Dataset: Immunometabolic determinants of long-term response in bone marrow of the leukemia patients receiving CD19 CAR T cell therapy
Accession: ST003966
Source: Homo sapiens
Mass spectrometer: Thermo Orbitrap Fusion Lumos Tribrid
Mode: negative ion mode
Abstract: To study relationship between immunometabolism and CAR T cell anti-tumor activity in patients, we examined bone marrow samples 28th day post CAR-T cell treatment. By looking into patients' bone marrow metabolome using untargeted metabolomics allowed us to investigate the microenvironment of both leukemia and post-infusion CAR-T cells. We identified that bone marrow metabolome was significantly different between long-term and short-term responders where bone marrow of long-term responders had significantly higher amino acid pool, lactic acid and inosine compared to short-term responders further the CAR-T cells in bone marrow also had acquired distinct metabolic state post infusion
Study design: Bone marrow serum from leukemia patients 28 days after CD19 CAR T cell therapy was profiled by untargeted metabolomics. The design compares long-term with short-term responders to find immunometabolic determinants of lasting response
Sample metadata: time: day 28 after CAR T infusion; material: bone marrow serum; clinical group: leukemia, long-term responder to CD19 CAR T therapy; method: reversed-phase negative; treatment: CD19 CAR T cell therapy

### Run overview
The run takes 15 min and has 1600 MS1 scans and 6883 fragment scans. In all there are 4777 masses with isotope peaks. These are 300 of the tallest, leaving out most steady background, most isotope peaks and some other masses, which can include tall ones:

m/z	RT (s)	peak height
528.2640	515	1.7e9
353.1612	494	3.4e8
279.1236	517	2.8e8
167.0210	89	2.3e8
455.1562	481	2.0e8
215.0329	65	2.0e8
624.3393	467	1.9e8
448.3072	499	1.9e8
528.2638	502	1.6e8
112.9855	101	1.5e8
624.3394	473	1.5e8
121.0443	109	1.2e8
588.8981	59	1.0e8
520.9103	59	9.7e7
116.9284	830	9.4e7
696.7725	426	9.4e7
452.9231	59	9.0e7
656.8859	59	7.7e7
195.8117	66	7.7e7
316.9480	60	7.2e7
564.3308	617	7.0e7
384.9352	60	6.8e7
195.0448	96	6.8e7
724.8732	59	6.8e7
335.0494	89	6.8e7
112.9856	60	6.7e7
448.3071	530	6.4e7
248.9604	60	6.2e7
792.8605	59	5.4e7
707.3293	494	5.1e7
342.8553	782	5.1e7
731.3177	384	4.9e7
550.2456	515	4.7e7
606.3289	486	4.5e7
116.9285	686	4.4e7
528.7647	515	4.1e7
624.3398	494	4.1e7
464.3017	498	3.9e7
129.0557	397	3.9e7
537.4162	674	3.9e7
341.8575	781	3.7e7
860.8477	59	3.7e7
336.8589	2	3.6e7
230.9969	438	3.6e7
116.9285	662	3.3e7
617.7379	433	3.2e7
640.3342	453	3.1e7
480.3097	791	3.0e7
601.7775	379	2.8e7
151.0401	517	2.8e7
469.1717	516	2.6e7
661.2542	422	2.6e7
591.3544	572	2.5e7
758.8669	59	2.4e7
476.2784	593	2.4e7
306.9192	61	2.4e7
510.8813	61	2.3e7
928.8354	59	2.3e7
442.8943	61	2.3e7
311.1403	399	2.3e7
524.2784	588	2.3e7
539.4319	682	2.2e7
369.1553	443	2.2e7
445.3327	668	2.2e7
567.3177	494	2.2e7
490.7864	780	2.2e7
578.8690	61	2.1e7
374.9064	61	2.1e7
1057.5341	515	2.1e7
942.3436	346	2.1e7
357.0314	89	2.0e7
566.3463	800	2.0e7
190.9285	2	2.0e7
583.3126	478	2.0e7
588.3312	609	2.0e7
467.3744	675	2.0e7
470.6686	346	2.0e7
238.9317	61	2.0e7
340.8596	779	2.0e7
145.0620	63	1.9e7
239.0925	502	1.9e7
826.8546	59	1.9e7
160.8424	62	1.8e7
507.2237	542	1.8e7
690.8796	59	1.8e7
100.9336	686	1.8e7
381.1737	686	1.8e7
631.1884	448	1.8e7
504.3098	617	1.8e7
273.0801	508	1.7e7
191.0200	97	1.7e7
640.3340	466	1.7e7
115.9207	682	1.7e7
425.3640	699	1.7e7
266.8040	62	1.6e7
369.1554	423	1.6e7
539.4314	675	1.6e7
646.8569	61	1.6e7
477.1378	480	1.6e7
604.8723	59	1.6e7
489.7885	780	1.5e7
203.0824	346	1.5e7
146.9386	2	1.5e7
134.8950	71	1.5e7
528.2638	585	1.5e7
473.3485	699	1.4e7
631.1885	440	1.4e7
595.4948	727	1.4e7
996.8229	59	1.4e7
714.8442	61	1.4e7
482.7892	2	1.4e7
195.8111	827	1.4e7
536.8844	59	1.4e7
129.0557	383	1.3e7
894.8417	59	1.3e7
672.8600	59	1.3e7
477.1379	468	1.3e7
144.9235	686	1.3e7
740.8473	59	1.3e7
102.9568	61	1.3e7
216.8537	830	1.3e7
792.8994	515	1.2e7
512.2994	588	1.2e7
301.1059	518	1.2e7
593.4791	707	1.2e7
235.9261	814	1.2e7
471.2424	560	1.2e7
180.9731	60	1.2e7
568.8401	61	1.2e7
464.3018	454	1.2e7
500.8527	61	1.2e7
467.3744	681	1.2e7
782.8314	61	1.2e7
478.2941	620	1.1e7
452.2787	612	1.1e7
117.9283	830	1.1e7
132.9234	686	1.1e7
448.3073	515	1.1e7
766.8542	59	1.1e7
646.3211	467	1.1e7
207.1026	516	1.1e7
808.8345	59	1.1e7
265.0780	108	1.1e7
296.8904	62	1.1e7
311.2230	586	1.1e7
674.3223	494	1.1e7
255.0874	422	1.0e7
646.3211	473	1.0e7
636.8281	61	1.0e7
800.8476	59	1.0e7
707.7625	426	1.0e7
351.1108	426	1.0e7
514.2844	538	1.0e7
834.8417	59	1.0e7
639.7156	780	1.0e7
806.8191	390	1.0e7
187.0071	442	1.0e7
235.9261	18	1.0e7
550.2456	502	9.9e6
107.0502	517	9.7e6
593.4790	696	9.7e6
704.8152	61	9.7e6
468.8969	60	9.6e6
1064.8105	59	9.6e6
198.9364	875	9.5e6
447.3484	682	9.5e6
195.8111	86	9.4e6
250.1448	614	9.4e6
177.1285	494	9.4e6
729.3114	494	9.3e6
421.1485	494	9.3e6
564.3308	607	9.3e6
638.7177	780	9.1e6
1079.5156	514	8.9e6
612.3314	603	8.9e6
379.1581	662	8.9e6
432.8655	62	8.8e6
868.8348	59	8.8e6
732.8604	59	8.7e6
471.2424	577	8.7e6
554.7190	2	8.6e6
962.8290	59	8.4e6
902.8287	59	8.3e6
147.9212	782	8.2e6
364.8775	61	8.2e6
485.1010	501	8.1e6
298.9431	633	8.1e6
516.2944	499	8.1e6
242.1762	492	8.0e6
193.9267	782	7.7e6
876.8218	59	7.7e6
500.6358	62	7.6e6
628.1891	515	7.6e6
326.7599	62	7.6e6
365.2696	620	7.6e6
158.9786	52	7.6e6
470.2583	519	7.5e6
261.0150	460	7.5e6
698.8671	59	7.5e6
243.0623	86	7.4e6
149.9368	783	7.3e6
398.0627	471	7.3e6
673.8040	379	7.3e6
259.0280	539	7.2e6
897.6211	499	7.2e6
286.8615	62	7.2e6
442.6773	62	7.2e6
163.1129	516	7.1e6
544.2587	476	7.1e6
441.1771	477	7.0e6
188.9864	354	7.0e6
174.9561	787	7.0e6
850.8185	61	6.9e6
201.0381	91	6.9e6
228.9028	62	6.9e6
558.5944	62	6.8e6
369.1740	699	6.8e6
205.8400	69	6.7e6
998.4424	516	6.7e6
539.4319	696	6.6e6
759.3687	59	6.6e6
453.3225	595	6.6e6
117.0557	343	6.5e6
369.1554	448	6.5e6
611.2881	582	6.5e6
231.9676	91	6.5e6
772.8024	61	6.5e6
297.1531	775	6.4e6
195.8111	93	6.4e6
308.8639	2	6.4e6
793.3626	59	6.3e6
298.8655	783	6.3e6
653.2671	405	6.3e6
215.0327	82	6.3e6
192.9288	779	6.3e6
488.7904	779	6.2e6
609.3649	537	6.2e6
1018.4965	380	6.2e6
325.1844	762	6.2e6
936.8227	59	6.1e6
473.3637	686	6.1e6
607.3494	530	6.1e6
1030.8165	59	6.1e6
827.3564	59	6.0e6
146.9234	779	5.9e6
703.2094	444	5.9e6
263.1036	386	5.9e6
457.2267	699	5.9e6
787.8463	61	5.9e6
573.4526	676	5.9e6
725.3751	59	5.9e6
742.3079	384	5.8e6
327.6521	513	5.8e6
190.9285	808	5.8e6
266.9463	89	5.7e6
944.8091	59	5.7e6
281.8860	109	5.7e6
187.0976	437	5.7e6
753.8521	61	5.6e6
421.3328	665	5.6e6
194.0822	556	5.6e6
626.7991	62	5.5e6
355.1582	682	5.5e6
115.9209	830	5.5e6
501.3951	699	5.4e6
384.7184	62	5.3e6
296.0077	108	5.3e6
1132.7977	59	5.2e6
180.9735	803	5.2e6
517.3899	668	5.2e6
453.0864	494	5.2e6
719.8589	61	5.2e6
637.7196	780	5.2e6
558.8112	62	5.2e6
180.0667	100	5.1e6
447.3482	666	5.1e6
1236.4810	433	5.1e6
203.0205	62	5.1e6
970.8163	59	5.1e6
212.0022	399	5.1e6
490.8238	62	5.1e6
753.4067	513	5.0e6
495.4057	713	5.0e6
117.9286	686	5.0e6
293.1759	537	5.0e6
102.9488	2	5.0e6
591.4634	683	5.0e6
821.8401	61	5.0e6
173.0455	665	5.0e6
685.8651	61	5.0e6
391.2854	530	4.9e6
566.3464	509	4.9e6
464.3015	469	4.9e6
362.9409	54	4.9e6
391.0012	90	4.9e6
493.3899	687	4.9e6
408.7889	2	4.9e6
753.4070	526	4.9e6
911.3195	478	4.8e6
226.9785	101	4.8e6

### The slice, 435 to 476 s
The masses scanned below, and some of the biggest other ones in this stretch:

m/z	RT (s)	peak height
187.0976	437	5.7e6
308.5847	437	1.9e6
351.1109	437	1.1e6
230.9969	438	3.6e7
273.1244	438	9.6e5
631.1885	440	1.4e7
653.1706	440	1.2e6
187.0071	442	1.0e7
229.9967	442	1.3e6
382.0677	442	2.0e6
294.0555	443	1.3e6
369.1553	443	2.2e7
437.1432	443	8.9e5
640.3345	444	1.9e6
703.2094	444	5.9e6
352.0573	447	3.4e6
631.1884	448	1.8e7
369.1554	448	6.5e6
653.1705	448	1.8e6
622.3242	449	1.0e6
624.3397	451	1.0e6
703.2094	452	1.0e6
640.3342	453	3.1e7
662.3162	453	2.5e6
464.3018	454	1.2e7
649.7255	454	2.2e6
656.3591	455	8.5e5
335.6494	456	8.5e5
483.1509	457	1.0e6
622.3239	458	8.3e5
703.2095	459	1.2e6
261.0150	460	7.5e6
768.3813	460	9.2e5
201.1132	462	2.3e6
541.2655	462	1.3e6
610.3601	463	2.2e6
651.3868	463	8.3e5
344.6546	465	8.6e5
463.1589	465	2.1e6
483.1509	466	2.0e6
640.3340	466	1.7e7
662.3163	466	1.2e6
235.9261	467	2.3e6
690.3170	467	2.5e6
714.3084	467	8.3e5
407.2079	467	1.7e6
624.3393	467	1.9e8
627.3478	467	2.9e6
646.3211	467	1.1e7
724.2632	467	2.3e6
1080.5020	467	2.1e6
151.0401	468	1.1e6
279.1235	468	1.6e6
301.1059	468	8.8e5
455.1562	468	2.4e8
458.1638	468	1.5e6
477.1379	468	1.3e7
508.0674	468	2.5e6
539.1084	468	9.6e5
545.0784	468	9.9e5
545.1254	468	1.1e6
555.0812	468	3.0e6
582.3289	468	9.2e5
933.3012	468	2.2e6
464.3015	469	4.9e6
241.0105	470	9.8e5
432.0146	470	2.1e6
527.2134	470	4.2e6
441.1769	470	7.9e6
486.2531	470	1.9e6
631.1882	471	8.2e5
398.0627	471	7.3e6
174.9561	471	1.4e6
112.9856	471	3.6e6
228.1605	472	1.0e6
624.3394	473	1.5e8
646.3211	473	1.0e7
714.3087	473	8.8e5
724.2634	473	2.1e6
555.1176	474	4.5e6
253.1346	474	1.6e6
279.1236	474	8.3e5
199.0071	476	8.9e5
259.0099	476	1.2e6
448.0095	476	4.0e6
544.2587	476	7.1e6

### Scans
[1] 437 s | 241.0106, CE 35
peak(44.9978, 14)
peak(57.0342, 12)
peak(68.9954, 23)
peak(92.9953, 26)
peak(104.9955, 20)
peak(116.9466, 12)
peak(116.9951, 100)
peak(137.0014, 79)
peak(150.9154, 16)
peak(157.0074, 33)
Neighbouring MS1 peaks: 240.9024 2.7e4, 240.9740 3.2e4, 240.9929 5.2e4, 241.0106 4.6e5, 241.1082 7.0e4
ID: Composition C6H4F7O2-; not identified further.
Assigned peaks:
  157.0074 = C5H2F5-
  137.0014 = C5HF4-
  116.9951 = C5F3-
  104.9955 = C4F3-
  92.9953 = C3F3-
  68.9954 = CF3-
  44.9978 = CHO2-

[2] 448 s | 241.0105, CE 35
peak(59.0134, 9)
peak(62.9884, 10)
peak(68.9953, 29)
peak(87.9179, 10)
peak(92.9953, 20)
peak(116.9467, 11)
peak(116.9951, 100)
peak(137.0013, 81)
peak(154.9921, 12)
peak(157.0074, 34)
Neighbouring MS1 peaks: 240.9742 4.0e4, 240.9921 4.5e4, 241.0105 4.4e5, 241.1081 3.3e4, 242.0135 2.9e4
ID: Composition C6H4F7O2-; not identified further.
Assigned peaks:
  157.0074 = C5H2F5-
  137.0013 = C5HF4-
  116.9951 = C5F3-
  92.9953 = C3F3-
  68.9953 = CF3-
  62.9884 = CFO2-
  59.0134 = C2H3O2-

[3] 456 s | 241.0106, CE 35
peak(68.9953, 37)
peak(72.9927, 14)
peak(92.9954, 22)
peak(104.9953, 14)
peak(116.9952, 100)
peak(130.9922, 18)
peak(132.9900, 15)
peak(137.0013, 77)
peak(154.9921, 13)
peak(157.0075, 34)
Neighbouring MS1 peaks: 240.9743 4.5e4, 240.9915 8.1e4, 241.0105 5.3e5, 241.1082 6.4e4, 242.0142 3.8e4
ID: Composition C6H4F7O2-; not identified further.
Assigned peaks:
  157.0075 = C5H2F5-
  137.0013 = C5HF4-
  116.9952 = C5F3-
  104.9953 = C4F3-
  92.9954 = C3F3-
  68.9953 = CF3-

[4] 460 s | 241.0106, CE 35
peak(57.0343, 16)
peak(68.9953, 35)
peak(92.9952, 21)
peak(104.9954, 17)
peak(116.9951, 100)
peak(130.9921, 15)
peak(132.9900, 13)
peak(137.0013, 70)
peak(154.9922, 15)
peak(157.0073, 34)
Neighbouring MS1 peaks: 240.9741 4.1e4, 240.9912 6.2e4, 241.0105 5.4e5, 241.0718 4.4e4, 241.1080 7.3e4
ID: Composition C6H4F7O2-; not identified further.
Assigned peaks:
  157.0073 = C5H2F5-
  137.0013 = C5HF4-
  116.9951 = C5F3-
  104.9954 = C4F3-
  92.9952 = C3F3-
  68.9953 = CF3-

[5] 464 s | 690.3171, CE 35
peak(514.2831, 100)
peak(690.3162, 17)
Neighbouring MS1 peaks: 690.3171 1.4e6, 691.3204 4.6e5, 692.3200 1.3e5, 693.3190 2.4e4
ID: Tentative composition C32H52NO13S-.
Structure candidates for C32H53NO13S [M-H]-, most likely first:
  0.12 CC(CCC(=O)NCCS(=O)(=O)O)C1CCC2C3C(O)CC4CC(OC5OC(C(=O)O)C(O)C(O)C5O)CCC4(C)C3CC(O)C12C (in silico)
  0.88 none of these

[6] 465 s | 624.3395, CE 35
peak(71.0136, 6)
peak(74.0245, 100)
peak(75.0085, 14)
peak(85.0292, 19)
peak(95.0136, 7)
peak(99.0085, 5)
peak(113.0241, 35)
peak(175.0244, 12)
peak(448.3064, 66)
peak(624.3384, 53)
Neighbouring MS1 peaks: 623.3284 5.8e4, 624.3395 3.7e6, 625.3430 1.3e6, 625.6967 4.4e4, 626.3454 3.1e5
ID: Ion C32H50NO11-, likely [M-H]- of C32H51NO11; structure open. Class: Steroids and steroid derivatives.
Structure candidates for C32H51NO11 [M-H]-, most likely first:
  0.18 Glycochenodeoxycholic acid 3-glucuronide, CC(CCC(=O)NCC(=O)O)C1CCC2C3C(O)CC4CC(OC5OC(C(=O)O)C(O)C(O)C5O)CCC4(C)C3CCC12C
  0.04 CC(CCC(=O)NCC(=O)O)C1CCC2C3CCC4CC(OC5OC(C(=O)O)C(O)C(O)C5O)CCC4(C)C3CC(O)C12C (in silico)
  0.78 none of these
Assigned peaks:
  624.3384 = C32H50NO11- (precursor)
  175.0244 = C6H7O6-
  113.0241 = C5H5O3-
  99.0085 = C4H3O3-
  95.0136 = C5H3O2-
  85.0292 = C4H5O2-
  75.0085 = C2H3O3-
  74.0245 = C2H4NO2-
  71.0136 = C3H3O2-

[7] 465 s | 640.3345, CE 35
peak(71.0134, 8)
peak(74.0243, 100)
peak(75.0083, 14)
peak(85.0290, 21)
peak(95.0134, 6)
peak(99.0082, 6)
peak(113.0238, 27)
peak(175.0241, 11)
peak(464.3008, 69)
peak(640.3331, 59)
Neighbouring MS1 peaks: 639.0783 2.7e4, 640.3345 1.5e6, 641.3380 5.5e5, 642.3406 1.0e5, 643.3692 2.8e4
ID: Tentatively CC(CCC(=O)NCC(=O)O)C1CCC2C3C(O)CC4CC(OC5OC(C(=O)O)C(O)C(O)C5O)CCC4(C)C3CC(O)C12C or a related isomer (C32H51NO12, [M-H]-).
Structure candidates for C32H51NO12 [M-H]-, most likely first:
  0.13 CC(CCC(=O)NCC(=O)O)C1CCC2C3C(O)CC4CC(OC5OC(C(=O)O)C(O)C(O)C5O)CCC4(C)C3CC(O)C12C
  0.06 CC(CCC(=O)NCC(=O)O)C1CCC2C3C(OC4OC(C(=O)O)C(O)C(O)C4O)C(O)C4CC(O)CCC4(C)C3CCC12C (in silico)
  0.04 CC(CCC(=O)NCC(=O)O)C1CCC2C3CCC4CC(OC5OC(C(=O)O)C(O)C(O)C5O)CC(O)C4(C)C3CC(O)C12C
  0.03 CC(CCC(=O)NCC(=O)O)C1CCC2C3C(O)C(OC4OC(C(=O)O)C(O)C(O)C4O)C4CC(O)CCC4(C)C3CCC12C (in silico)
  0.74 none of these
Assigned peaks:
  640.3331 = C32H50NO12- (precursor)
  464.3008 = C26H42NO6-
  175.0241 = C6H7O6-
  113.0238 = C5H5O3-
  99.0082 = C4H3O3-
  95.0134 = C5H3O2-
  85.0290 = C4H5O2-
  75.0083 = C2H3O3-
  74.0243 = C2H4NO2-
  71.0134 = C3H3O2-

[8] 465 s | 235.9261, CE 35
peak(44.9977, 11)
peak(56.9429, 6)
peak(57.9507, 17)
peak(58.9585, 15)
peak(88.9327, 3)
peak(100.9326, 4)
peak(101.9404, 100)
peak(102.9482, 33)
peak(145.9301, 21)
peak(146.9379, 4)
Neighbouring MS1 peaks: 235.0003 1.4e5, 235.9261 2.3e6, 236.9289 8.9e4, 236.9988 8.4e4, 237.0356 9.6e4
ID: Likely inorganic or metal-containing ion.

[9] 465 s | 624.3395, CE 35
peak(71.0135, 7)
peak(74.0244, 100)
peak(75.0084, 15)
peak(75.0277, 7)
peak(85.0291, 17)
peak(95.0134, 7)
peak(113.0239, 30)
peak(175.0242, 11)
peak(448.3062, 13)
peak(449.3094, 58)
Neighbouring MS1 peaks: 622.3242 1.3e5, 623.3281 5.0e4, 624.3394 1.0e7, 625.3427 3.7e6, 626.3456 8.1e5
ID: Ion C32H50NO11-, likely [M-H]- of C32H51NO11; structure open.
Structure candidates for C32H51NO11 [M-H]-, most likely first:
  0.18 Glycochenodeoxycholic acid 3-glucuronide, CC(CCC(=O)NCC(=O)O)C1CCC2C3C(O)CC4CC(OC5OC(C(=O)O)C(O)C(O)C5O)CCC4(C)C3CCC12C
  0.04 CC(CCC(=O)NCC(=O)O)C1CCC2C3CCC4CC(OC5OC(C(=O)O)C(O)C(O)C5O)CCC4(C)C3CC(O)C12C (in silico)
  0.78 none of these
Assigned peaks:
  449.3094 = C23H45O8-
  175.0242 = C6H7O6-
  113.0239 = C5H5O3-
  95.0134 = C5H3O2-
  85.0291 = C4H5O2-
  75.0084 = C2H3O3-
  74.0244 = C2H4NO2-
  71.0135 = C3H3O2-

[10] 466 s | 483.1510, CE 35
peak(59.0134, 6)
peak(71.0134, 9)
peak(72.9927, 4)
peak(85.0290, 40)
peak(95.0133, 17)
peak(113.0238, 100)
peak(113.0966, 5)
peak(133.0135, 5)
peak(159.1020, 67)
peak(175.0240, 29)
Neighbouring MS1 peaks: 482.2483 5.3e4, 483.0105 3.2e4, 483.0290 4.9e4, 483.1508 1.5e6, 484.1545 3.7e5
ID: Ion C22H27O12-, likely [M-H]- of C22H28O12; structure open.
Assigned peaks:
  175.0240 = C6H7O6-
  159.1020 = C8H15O3-
  133.0135 = C4H5O5-
  113.0966 = C7H13O-
  113.0238 = C5H5O3-
  95.0133 = C5H3O2-
  85.0290 = C4H5O2-
  72.9927 = C2HO3-
  71.0134 = C3H3O2-
  59.0134 = C2H3O2-

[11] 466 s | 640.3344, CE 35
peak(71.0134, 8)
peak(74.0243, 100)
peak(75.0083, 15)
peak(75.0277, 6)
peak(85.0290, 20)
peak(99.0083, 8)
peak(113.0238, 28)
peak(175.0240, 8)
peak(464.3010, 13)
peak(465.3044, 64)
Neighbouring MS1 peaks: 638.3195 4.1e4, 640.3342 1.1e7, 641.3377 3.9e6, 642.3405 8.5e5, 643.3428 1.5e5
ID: Tentatively CC(CCC(=O)NCC(=O)O)C1CCC2C3C(O)CC4CC(OC5OC(C(=O)O)C(O)C(O)C5O)CCC4(C)C3CC(O)C12C or a related isomer (C32H51NO12, [M-H]-).
Structure candidates for C32H51NO12 [M-H]-, most likely first:
  0.13 CC(CCC(=O)NCC(=O)O)C1CCC2C3C(O)CC4CC(OC5OC(C(=O)O)C(O)C(O)C5O)CCC4(C)C3CC(O)C12C
  0.06 CC(CCC(=O)NCC(=O)O)C1CCC2C3C(OC4OC(C(=O)O)C(O)C(O)C4O)C(O)C4CC(O)CCC4(C)C3CCC12C (in silico)
  0.04 CC(CCC(=O)NCC(=O)O)C1CCC2C3CCC4CC(OC5OC(C(=O)O)C(O)C(O)C5O)CC(O)C4(C)C3CC(O)C12C
  0.03 CC(CCC(=O)NCC(=O)O)C1CCC2C3C(O)C(OC4OC(C(=O)O)C(O)C(O)C4O)C4CC(O)CCC4(C)C3CCC12C (in silico)
  0.74 none of these
Assigned peaks:
  465.3044 = C23H45O9-
  175.0240 = C6H7O6-
  113.0238 = C5H5O3-
  99.0083 = C4H3O3-
  85.0290 = C4H5O2-
  75.0083 = C2H3O3-
  74.0243 = C2H4NO2-
  71.0134 = C3H3O2-

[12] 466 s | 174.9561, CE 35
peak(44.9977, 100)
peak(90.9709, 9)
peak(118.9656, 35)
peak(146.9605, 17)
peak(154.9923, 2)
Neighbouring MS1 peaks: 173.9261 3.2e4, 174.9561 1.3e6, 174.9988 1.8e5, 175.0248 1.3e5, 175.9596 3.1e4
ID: Likely inorganic or metal-containing ion.

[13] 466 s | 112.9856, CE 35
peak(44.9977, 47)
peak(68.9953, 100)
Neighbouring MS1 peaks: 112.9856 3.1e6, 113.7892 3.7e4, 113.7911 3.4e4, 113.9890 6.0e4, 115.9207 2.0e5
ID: [M-H]- of C2HF3O2, probably Trifluoroacetic acid, O=C(O)C(F)(F)F.
Structure candidates for C2HF3O2 [M-H]-, most likely first:
  0.81 Trifluoroacetic acid, O=C(O)C(F)(F)F
  0.19 none of these
Assigned peaks:
  68.9953 = CF3-

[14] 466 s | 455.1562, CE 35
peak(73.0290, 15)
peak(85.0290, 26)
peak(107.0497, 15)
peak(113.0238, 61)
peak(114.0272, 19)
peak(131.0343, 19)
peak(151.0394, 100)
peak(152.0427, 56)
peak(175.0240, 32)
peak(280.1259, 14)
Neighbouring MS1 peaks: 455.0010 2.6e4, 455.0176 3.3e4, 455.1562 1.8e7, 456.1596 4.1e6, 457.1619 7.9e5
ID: Ion C21H27O11-, likely [M-H]- of C21H28O11; structure open.
Assigned peaks:
  175.0240 = C6H7O6-
  151.0394 = C8H7O3-
  131.0343 = C5H7O4-
  113.0238 = C5H5O3-
  107.0497 = C7H7O-
  85.0290 = C4H5O2-
  73.0290 = C3H5O2-

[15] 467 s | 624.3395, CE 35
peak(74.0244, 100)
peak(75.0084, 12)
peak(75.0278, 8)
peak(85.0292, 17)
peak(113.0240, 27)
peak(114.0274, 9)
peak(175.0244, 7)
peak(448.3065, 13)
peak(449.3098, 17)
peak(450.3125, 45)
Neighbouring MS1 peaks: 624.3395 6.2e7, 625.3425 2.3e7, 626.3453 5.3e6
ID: Ion C32H50NO11-, likely [M-H]- of C32H51NO11; structure open.
Structure candidates for C32H51NO11 [M-H]-, most likely first:
  0.18 Glycochenodeoxycholic acid 3-glucuronide, CC(CCC(=O)NCC(=O)O)C1CCC2C3C(O)CC4CC(OC5OC(C(=O)O)C(O)C(O)C5O)CCC4(C)C3CCC12C
  0.03 CC(CCC(=O)NCC(=O)O)C1CCC2C3CCC4CC(OC5OC(C(=O)O)C(O)C(O)C5O)CCC4(C)C3CC(O)C12C (in silico)
  0.79 none of these
Assigned peaks:
  450.3125 = C30H42O3-•
  449.3098 = C23H45O8-
  175.0244 = C6H7O6-
  113.0240 = C5H5O3-
  85.0292 = C4H5O2-
  75.0084 = C2H3O3-
  74.0244 = C2H4NO2-

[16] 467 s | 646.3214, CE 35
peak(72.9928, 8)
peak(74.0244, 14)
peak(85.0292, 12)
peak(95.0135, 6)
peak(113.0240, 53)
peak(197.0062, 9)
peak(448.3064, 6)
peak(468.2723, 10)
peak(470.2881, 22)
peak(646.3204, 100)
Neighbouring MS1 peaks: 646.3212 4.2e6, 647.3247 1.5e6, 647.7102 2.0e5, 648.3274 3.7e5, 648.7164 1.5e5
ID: Comes out with scan 6, and the two masses fit one molecule, C32H51NO11, as [M-H]- there and [M+Na-2H]- here. That would make the ion C32H49NNaO11-.
Assigned peaks:
  646.3204 = C32H49NNaO11- (precursor)
  470.2881 = C28H40NO5-
  468.2723 = C28H38NO5-
  197.0062 = C6H6NaO6-
  113.0240 = C5H5O3-
  95.0135 = C5H3O2-
  85.0292 = C4H5O2-
  74.0244 = C2H4NO2-
  72.9928 = C2HO3-

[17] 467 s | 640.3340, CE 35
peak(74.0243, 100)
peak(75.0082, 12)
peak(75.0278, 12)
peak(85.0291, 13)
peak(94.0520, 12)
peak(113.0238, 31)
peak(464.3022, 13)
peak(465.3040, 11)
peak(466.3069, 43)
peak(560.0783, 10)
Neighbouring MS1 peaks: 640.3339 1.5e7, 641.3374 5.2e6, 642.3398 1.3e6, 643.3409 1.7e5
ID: Tentatively CC(CCC(=O)NCC(=O)O)C1CCC2C3C(O)CC4CC(OC5OC(C(=O)O)C(O)C(O)C5O)CCC4(C)C3CC(O)C12C or a related isomer (C32H51NO12, [M-H]-). Class: Steroids and steroid derivatives.
Structure candidates for C32H51NO12 [M-H]-, most likely first:
  0.13 CC(CCC(=O)NCC(=O)O)C1CCC2C3C(O)CC4CC(OC5OC(C(=O)O)C(O)C(O)C5O)CCC4(C)C3CC(O)C12C
  0.06 CC(CCC(=O)NCC(=O)O)C1CCC2C3C(OC4OC(C(=O)O)C(O)C(O)C4O)C(O)C4CC(O)CCC4(C)C3CCC12C (in silico)
  0.04 CC(CCC(=O)NCC(=O)O)C1CCC2C3CCC4CC(OC5OC(C(=O)O)C(O)C(O)C5O)CC(O)C4(C)C3CC(O)C12C
  0.03 CC(CCC(=O)NCC(=O)O)C1CCC2C3C(O)C(OC4OC(C(=O)O)C(O)C(O)C4O)C4CC(O)CCC4(C)C3CCC12C (in silico)
  0.74 none of these
Assigned peaks:
  466.3069 = C30H42O4-•
  465.3040 = C23H45O9-
  113.0238 = C5H5O3-
  85.0291 = C4H5O2-
  75.0082 = C2H3O3-
  74.0243 = C2H4NO2-

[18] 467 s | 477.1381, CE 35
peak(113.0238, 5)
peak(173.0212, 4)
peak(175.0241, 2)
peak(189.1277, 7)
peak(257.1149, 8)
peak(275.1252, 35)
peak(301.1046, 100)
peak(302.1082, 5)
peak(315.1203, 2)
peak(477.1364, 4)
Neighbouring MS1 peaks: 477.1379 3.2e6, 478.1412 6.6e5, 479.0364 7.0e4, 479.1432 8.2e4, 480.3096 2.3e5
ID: Elutes with scan 14, and the two masses fit one molecule, C21H28O11, as [M-H]- there and [M+Na-2H]- here. That would make the ion C21H26NaO11-.
Assigned peaks:
  477.1364 = C21H26NaO11- (precursor)
  301.1046 = C15H18NaO5-
  275.1252 = C14H20NaO4-
  257.1149 = C14H18NaO3-
  189.1277 = C13H17O-
  113.0238 = C5H5O3-

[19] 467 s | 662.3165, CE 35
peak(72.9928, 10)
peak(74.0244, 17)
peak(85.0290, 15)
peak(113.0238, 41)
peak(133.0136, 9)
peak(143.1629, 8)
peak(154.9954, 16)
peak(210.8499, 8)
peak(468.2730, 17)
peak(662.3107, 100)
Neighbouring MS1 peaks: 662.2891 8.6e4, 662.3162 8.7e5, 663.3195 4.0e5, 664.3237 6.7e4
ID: Elutes with scan 7, and the two masses fit one molecule, C32H51NO12, as [M-H]- there and [M+Na-2H]- here. That would make the ion C32H49NNaO12-.
Assigned peaks:
  662.3107 = C32H49NNaO12- (precursor)
  468.2730 = C28H38NO5-
  154.9954 = C4H4NaO5-
  133.0136 = C4H5O5-
  113.0238 = C5H5O3-
  85.0290 = C4H5O2-
  74.0244 = C2H4NO2-
  72.9928 = C2HO3-

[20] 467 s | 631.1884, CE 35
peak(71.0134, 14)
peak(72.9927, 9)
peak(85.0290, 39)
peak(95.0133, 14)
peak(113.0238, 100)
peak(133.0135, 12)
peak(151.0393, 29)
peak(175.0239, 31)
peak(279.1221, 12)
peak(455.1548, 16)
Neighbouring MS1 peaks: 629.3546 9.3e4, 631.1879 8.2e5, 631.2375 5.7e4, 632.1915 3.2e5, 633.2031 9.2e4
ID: Ion C27H35O17-, likely [M-H]- of C27H36O17; structure open.
Assigned peaks:
  455.1548 = C21H27O11-
  279.1221 = C15H19O5-
  175.0239 = C6H7O6-
  151.0393 = C8H7O3-
  133.0135 = C4H5O5-
  113.0238 = C5H5O3-
  95.0133 = C5H3O2-
  85.0290 = C4H5O2-
  72.9927 = C2HO3-
  71.0134 = C3H3O2-

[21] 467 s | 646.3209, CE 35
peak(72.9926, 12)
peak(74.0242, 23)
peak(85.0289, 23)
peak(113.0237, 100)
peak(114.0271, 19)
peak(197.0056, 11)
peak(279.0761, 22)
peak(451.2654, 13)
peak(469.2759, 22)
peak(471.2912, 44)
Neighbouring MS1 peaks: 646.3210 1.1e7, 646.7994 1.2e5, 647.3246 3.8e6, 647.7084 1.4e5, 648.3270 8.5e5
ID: Appears at about the same time as scan 6, and the two masses fit one molecule, C32H51NO11, as [M-H]- there and [M+Na-2H]- here. That would make the ion C32H49NNaO11-.
Assigned peaks:
  471.2912 = C23H44NaO8-
  469.2759 = C23H42NaO8-
  451.2654 = C23H40NaO7-
  197.0056 = C6H6NaO6-
  113.0237 = C5H5O3-
  85.0289 = C4H5O2-
  74.0242 = C2H4NO2-
  72.9926 = C2HO3-

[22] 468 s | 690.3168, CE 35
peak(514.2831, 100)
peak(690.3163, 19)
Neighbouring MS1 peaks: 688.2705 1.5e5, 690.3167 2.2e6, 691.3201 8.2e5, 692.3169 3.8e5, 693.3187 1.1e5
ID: Mass differences fit C6H8O6 to 514.2831. Formula candidates: C32H52NO13S- 0.79. Top candidate: [M-H]- of C32H53NO13S. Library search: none.

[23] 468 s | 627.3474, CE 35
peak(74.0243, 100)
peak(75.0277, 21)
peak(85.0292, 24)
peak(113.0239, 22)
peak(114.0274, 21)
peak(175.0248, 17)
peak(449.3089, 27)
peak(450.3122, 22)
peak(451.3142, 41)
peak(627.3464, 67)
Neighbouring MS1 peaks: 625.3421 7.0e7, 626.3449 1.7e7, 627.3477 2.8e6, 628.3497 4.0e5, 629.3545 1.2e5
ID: No confident formula. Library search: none.

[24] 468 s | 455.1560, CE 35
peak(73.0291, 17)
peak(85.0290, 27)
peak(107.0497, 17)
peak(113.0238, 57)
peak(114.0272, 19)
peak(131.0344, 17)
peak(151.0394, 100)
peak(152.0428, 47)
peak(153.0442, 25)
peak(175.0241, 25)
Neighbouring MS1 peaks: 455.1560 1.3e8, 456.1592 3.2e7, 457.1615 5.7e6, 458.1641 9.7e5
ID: Ion C21H27O11-, likely [M-H]- of C21H28O11; structure open.
Assigned peaks:
  175.0241 = C6H7O6-
  151.0394 = C8H7O3-
  131.0344 = C5H7O4-
  113.0238 = C5H5O3-
  107.0497 = C7H7O-
  85.0290 = C4H5O2-
  73.0291 = C3H5O2-

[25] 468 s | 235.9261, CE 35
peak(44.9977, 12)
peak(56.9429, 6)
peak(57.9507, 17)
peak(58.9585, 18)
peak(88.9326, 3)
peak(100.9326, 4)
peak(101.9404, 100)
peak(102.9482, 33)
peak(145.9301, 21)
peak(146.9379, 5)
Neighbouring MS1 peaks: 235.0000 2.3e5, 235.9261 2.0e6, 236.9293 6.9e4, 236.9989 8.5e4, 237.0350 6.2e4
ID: Likely inorganic or metal-containing ion.

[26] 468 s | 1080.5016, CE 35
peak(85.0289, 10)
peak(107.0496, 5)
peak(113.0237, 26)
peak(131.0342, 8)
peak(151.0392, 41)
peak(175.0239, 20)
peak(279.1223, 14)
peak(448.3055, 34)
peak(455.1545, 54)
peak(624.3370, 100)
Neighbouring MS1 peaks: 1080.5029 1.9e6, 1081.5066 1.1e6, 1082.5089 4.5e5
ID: No confident formula. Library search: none.

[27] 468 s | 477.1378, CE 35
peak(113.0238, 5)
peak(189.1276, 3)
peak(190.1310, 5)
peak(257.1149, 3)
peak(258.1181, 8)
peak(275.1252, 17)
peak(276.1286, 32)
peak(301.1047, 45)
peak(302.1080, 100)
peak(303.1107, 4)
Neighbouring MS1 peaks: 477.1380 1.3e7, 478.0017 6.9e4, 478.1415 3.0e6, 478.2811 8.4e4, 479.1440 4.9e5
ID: Comes out with scan 14, and the two masses fit one molecule, C21H28O11, as [M-H]- there and [M+Na-2H]- here. So this ion is probably C21H26NaO11-.

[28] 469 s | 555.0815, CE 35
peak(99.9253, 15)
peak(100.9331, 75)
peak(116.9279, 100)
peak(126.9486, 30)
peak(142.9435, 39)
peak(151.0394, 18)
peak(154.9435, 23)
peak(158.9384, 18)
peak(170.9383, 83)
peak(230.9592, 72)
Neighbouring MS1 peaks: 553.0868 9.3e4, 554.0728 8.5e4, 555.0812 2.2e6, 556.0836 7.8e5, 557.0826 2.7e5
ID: Likely inorganic or metal-containing ion.

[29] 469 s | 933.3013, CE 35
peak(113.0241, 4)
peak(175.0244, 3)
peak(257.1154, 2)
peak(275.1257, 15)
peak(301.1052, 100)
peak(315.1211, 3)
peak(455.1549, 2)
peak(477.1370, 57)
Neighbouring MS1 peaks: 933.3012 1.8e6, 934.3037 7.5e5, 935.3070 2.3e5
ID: Appears at about the same time as scan 14, and together they fit one molecule, C21H28O11, as [M-H]- there and [2M+Na-2H]- here. So this ion is probably C42H54NaO22-.

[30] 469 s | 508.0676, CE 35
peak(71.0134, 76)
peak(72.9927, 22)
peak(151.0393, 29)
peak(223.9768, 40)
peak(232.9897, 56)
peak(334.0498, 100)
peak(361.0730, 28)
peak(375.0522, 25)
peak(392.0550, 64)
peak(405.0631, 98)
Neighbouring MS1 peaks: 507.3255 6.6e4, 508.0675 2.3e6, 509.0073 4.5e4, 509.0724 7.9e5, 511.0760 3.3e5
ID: Likely metal adduct ion.

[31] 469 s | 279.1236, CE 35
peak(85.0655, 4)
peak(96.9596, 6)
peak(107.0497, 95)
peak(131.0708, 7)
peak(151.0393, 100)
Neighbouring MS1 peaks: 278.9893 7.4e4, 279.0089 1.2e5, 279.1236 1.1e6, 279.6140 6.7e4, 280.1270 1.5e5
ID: Composition C15H19O5-; not identified further.
Assigned peaks:
  151.0393 = C8H7O3-
  131.0708 = C6H11O3-
  107.0497 = C7H7O-

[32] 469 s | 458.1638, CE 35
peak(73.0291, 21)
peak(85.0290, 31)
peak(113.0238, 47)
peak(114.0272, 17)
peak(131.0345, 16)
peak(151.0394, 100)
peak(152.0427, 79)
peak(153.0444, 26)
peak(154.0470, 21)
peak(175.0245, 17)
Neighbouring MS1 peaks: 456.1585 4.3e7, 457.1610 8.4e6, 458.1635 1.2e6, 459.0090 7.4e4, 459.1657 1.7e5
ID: No confident formula. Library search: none.

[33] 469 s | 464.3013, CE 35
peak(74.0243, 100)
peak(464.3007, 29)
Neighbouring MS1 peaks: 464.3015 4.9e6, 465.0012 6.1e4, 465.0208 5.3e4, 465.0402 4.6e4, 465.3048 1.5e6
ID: Ion C26H42NO6-, likely [M-H]- of C26H43NO6; structure open.
Structure candidates for C26H43NO6 [M-H]-, most likely first:
  0.16 glycohyocholic acid, CC(CCC(=O)NCC(=O)O)C1CCC2C3C(O)C(O)C4CC(O)CCC4(C)C3CCC12C
  0.15 glycocholic acid, CC(CCC(=O)NCC(=O)O)C1CCC2C3C(O)CC4CC(O)CCC4(C)C3CC(O)C12C
  0.03 CC(CCC(=O)NCC(=O)O)C1CCC2C3(O)CCC4CC(O)CCC4(C)C3CC(O)C12C
  0.66 none of these
Assigned peaks:
  464.3007 = C26H42NO6- (precursor)
  74.0243 = C2H4NO2-

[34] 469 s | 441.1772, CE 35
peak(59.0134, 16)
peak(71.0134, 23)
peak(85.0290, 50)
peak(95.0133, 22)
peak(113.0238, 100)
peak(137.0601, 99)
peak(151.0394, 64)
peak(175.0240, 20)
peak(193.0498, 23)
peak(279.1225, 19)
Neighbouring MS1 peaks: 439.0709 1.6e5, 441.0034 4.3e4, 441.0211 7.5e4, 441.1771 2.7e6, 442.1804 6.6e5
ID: Ion C21H29O10-, likely [M-H]- of C21H30O10; structure open.
Assigned peaks:
  279.1225 = C15H19O5-
  193.0498 = C10H9O4-
  175.0240 = C6H7O6-
  151.0394 = C8H7O3-
  137.0601 = C8H9O2-
  113.0238 = C5H5O3-
  95.0133 = C5H3O2-
  85.0290 = C4H5O2-
  71.0134 = C3H3O2-
  59.0134 = C2H3O2-

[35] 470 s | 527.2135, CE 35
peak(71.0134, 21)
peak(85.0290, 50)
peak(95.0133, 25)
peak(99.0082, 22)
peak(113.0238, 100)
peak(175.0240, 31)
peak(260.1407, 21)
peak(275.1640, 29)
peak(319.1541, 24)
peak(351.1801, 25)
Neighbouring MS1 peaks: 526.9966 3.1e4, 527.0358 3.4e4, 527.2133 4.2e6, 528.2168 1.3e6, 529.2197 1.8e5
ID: Ion C25H35O12-, likely [M-H]- of C25H36O12; structure open.
Assigned peaks:
  351.1801 = C19H27O6-
  319.1541 = C18H23O5-
  275.1640 = C17H23O3-
  260.1407 = C16H20O3-•
  175.0240 = C6H7O6-
  113.0238 = C5H5O3-
  99.0082 = C4H3O3-
  95.0133 = C5H3O2-
  85.0290 = C4H5O2-
  71.0134 = C3H3O2-

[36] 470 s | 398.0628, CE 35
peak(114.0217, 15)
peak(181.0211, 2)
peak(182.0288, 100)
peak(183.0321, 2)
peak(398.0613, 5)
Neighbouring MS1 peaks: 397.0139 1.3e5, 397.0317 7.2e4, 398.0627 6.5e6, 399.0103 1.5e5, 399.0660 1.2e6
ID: Ion C16H14F2N3O5S-, likely [M-H]- of C16H15F2N3O5S; structure open. Class: Benzimidazoles.
Structure candidates for C16H15F2N3O5S [M-H]-, most likely first:
  0.53 COc1ccnc(CS(=O)(=O)c2nc3ccc(OC(F)F)cc3[nH]2)c1OC
  0.47 none of these
Assigned peaks:
  398.0613 = C16H14F2N3O5S- (precursor)
  182.0288 = C5H9FNO3S-

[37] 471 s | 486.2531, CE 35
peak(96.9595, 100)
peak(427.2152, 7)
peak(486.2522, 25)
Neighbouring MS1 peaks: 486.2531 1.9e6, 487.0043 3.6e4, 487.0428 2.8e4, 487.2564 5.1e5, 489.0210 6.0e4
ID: Tentative composition C24H40NO7S-.
Assigned peaks:
  486.2522 = C24H40NO7S- (precursor)
  96.9595 = HO4S-

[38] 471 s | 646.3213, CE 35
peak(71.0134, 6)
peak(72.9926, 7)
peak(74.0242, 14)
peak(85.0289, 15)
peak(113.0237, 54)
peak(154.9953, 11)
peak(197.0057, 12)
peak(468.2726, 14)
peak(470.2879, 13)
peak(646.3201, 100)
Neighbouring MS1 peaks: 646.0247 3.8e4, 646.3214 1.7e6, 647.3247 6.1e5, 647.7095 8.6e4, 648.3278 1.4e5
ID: Ion C32H49NNaO11-, likely [M+Na-2H]- of C32H51NO11; structure open. Another ion of the same compound would help confirm this.
Assigned peaks:
  646.3201 = C32H49NNaO11- (precursor)
  470.2879 = C28H40NO5-
  468.2726 = C28H38NO5-
  197.0057 = C6H6NaO6-
  154.9953 = C4H4NaO5-
  113.0237 = C5H5O3-
  85.0289 = C4H5O2-
  74.0242 = C2H4NO2-
  72.9926 = C2HO3-
  71.0134 = C3H3O2-

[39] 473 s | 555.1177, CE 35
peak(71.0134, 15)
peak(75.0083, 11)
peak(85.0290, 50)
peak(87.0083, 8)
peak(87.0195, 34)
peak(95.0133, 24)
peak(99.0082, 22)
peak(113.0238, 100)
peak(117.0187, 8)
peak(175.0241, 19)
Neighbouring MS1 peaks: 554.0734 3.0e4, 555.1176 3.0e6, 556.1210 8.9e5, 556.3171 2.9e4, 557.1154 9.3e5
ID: No confident formula. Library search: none.

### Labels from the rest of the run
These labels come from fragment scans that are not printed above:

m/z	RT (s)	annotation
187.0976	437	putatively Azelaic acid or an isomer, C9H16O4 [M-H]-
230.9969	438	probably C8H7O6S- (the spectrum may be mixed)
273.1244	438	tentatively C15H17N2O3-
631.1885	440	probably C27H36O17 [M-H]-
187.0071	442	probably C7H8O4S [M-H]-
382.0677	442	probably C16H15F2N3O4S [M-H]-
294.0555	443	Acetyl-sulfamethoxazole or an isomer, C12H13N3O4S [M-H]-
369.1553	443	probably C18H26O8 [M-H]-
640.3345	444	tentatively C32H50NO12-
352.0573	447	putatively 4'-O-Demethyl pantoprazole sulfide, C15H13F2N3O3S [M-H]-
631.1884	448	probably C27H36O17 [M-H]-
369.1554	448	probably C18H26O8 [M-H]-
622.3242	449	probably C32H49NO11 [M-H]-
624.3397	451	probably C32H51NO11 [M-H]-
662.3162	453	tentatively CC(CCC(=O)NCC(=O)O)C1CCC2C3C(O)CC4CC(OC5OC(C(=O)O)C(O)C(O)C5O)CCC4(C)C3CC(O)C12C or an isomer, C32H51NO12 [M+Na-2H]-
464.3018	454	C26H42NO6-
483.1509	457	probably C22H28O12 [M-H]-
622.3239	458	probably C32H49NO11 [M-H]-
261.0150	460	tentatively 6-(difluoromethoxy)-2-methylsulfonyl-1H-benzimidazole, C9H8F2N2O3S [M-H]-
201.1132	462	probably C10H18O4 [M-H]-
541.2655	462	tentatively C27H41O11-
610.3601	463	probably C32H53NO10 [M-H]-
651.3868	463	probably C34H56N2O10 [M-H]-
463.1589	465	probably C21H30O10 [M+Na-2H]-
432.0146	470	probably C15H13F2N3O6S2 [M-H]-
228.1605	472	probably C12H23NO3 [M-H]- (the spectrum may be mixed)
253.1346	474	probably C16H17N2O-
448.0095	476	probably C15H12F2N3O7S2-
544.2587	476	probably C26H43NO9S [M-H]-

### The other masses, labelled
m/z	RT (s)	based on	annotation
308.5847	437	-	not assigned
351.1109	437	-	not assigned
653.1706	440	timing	probably [M+Na-2H]- of the molecule that gives 631.1885 (C27H36O17)
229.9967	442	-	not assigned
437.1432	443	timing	probably [M-H+HCOONa]- of the molecule that gives 369.1553 (C18H26O8)
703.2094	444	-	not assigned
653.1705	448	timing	probably [M+Na-2H]- of the molecule that gives 631.1884 (C27H36O17)
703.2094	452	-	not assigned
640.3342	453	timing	probably [M-H]- of the molecule that gives 662.3162 (C32H51NO12)
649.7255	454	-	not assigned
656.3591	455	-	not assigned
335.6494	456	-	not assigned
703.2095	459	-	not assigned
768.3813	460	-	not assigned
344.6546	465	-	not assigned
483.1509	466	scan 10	probably C22H28O12 [M-H]-
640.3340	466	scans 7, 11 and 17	tentatively CC(CCC(=O)NCC(=O)O)C1CCC2C3C(O)CC4CC(OC5OC(C(=O)O)C(O)C(O)C5O)CCC4(C)C3CC(O)C12C or an isomer, C32H51NO12 [M-H]-
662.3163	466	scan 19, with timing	probably [M+Na-2H]- of the molecule that gives 640.3340 (C32H51NO12)
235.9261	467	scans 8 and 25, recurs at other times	probably an inorganic or metal-containing ion (perhaps background, or a peak's tail)
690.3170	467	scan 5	tentatively C32H52NO13S-
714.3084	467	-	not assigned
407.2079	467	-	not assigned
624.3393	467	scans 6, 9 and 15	probably C32H51NO11 [M-H]-
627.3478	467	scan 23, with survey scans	probably an isotope peak of 624.3393
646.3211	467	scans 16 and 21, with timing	probably [M+Na-2H]- of the molecule that gives 624.3393 (C32H51NO11)
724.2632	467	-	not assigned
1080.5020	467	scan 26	not assigned
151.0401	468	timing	probably an in-source fragment of the molecule that gives 279.1235 (C15H19O5-)
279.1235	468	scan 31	C15H19O5-
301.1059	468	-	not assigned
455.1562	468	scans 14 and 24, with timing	probably [M-H]- of the molecule that gives 477.1379 (C21H28O11)
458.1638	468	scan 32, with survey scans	probably an isotope peak of 455.1562
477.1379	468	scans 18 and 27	probably C21H28O11 [M+Na-2H]-
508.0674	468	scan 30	probably a metal adduct ion
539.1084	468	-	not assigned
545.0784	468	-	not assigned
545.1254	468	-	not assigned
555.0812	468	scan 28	probably an inorganic or metal-containing ion
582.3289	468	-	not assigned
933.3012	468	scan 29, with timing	probably [2M+Na-2H]- of the molecule that gives 477.1379 (C21H28O11)
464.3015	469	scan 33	probably C26H43NO6 [M-H]-
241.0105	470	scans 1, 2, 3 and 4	C6H4F7O2-
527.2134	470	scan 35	probably C25H36O12 [M-H]-
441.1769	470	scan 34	probably C21H30O10 [M-H]-
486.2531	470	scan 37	tentatively C24H40NO7S-
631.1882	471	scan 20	probably C27H36O17 [M-H]-
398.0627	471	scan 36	probably C16H15F2N3O5S [M-H]-
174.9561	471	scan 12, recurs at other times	probably an inorganic or metal-containing ion (perhaps background, or a peak's tail)
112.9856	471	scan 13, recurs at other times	likely Trifluoroacetic acid, C2HF3O2 [M-H]-, usually a lab contaminant (perhaps background, or a peak's tail)
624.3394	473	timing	probably [M-H]- of the molecule that gives 646.3211 (C32H51NO11)
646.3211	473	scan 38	probably C32H51NO11 [M+Na-2H]-
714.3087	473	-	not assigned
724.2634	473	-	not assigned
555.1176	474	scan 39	not assigned
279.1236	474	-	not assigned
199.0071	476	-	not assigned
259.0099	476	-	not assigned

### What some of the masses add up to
- At 440 s, 2 masses probably come from one molecule, C27H36O17: 631.1885 [M-H]- and 653.1706 [M+Na-2H]-.
- At 443 s, 2 masses probably come from one molecule, C18H26O8: 369.1553 [M-H]- and 437.1432 [M-H+HCOONa]-.
- At 448 s, 2 masses probably come from one molecule, C27H36O17: 631.1884 [M-H]- and 653.1705 [M+Na-2H]-.
- At 453 s, 2 masses probably come from one molecule, tentatively CC(CCC(=O)NCC(=O)O)C1CCC2C3C(O)CC4CC(OC5OC(C(=O)O)C(O)C(O)C5O)CCC4(C)C3CC(O)C12C or an isomer (C32H51NO12): 662.3162 [M+Na-2H]- and 640.3342 [M-H]-.
- At 466 s, 2 masses probably come from one molecule, tentatively CC(CCC(=O)NCC(=O)O)C1CCC2C3C(O)CC4CC(OC5OC(C(=O)O)C(O)C(O)C5O)CCC4(C)C3CC(O)C12C or an isomer (C32H51NO12): 640.3340 [M-H]- and 662.3163 [M+Na-2H]-.
- At 467 s, 2 masses probably come from one molecule, C32H51NO11: 624.3393 [M-H]- and 646.3211 [M+Na-2H]-.
- At 468 s, 3 masses probably come from one molecule, C21H28O11: 477.1379 [M+Na-2H]-, 455.1562 [M-H]- and 933.3012 [2M+Na-2H]-.
- At 473 s, 2 masses probably come from one molecule, C32H51NO11: 646.3211 [M+Na-2H]- and 624.3394 [M-H]-.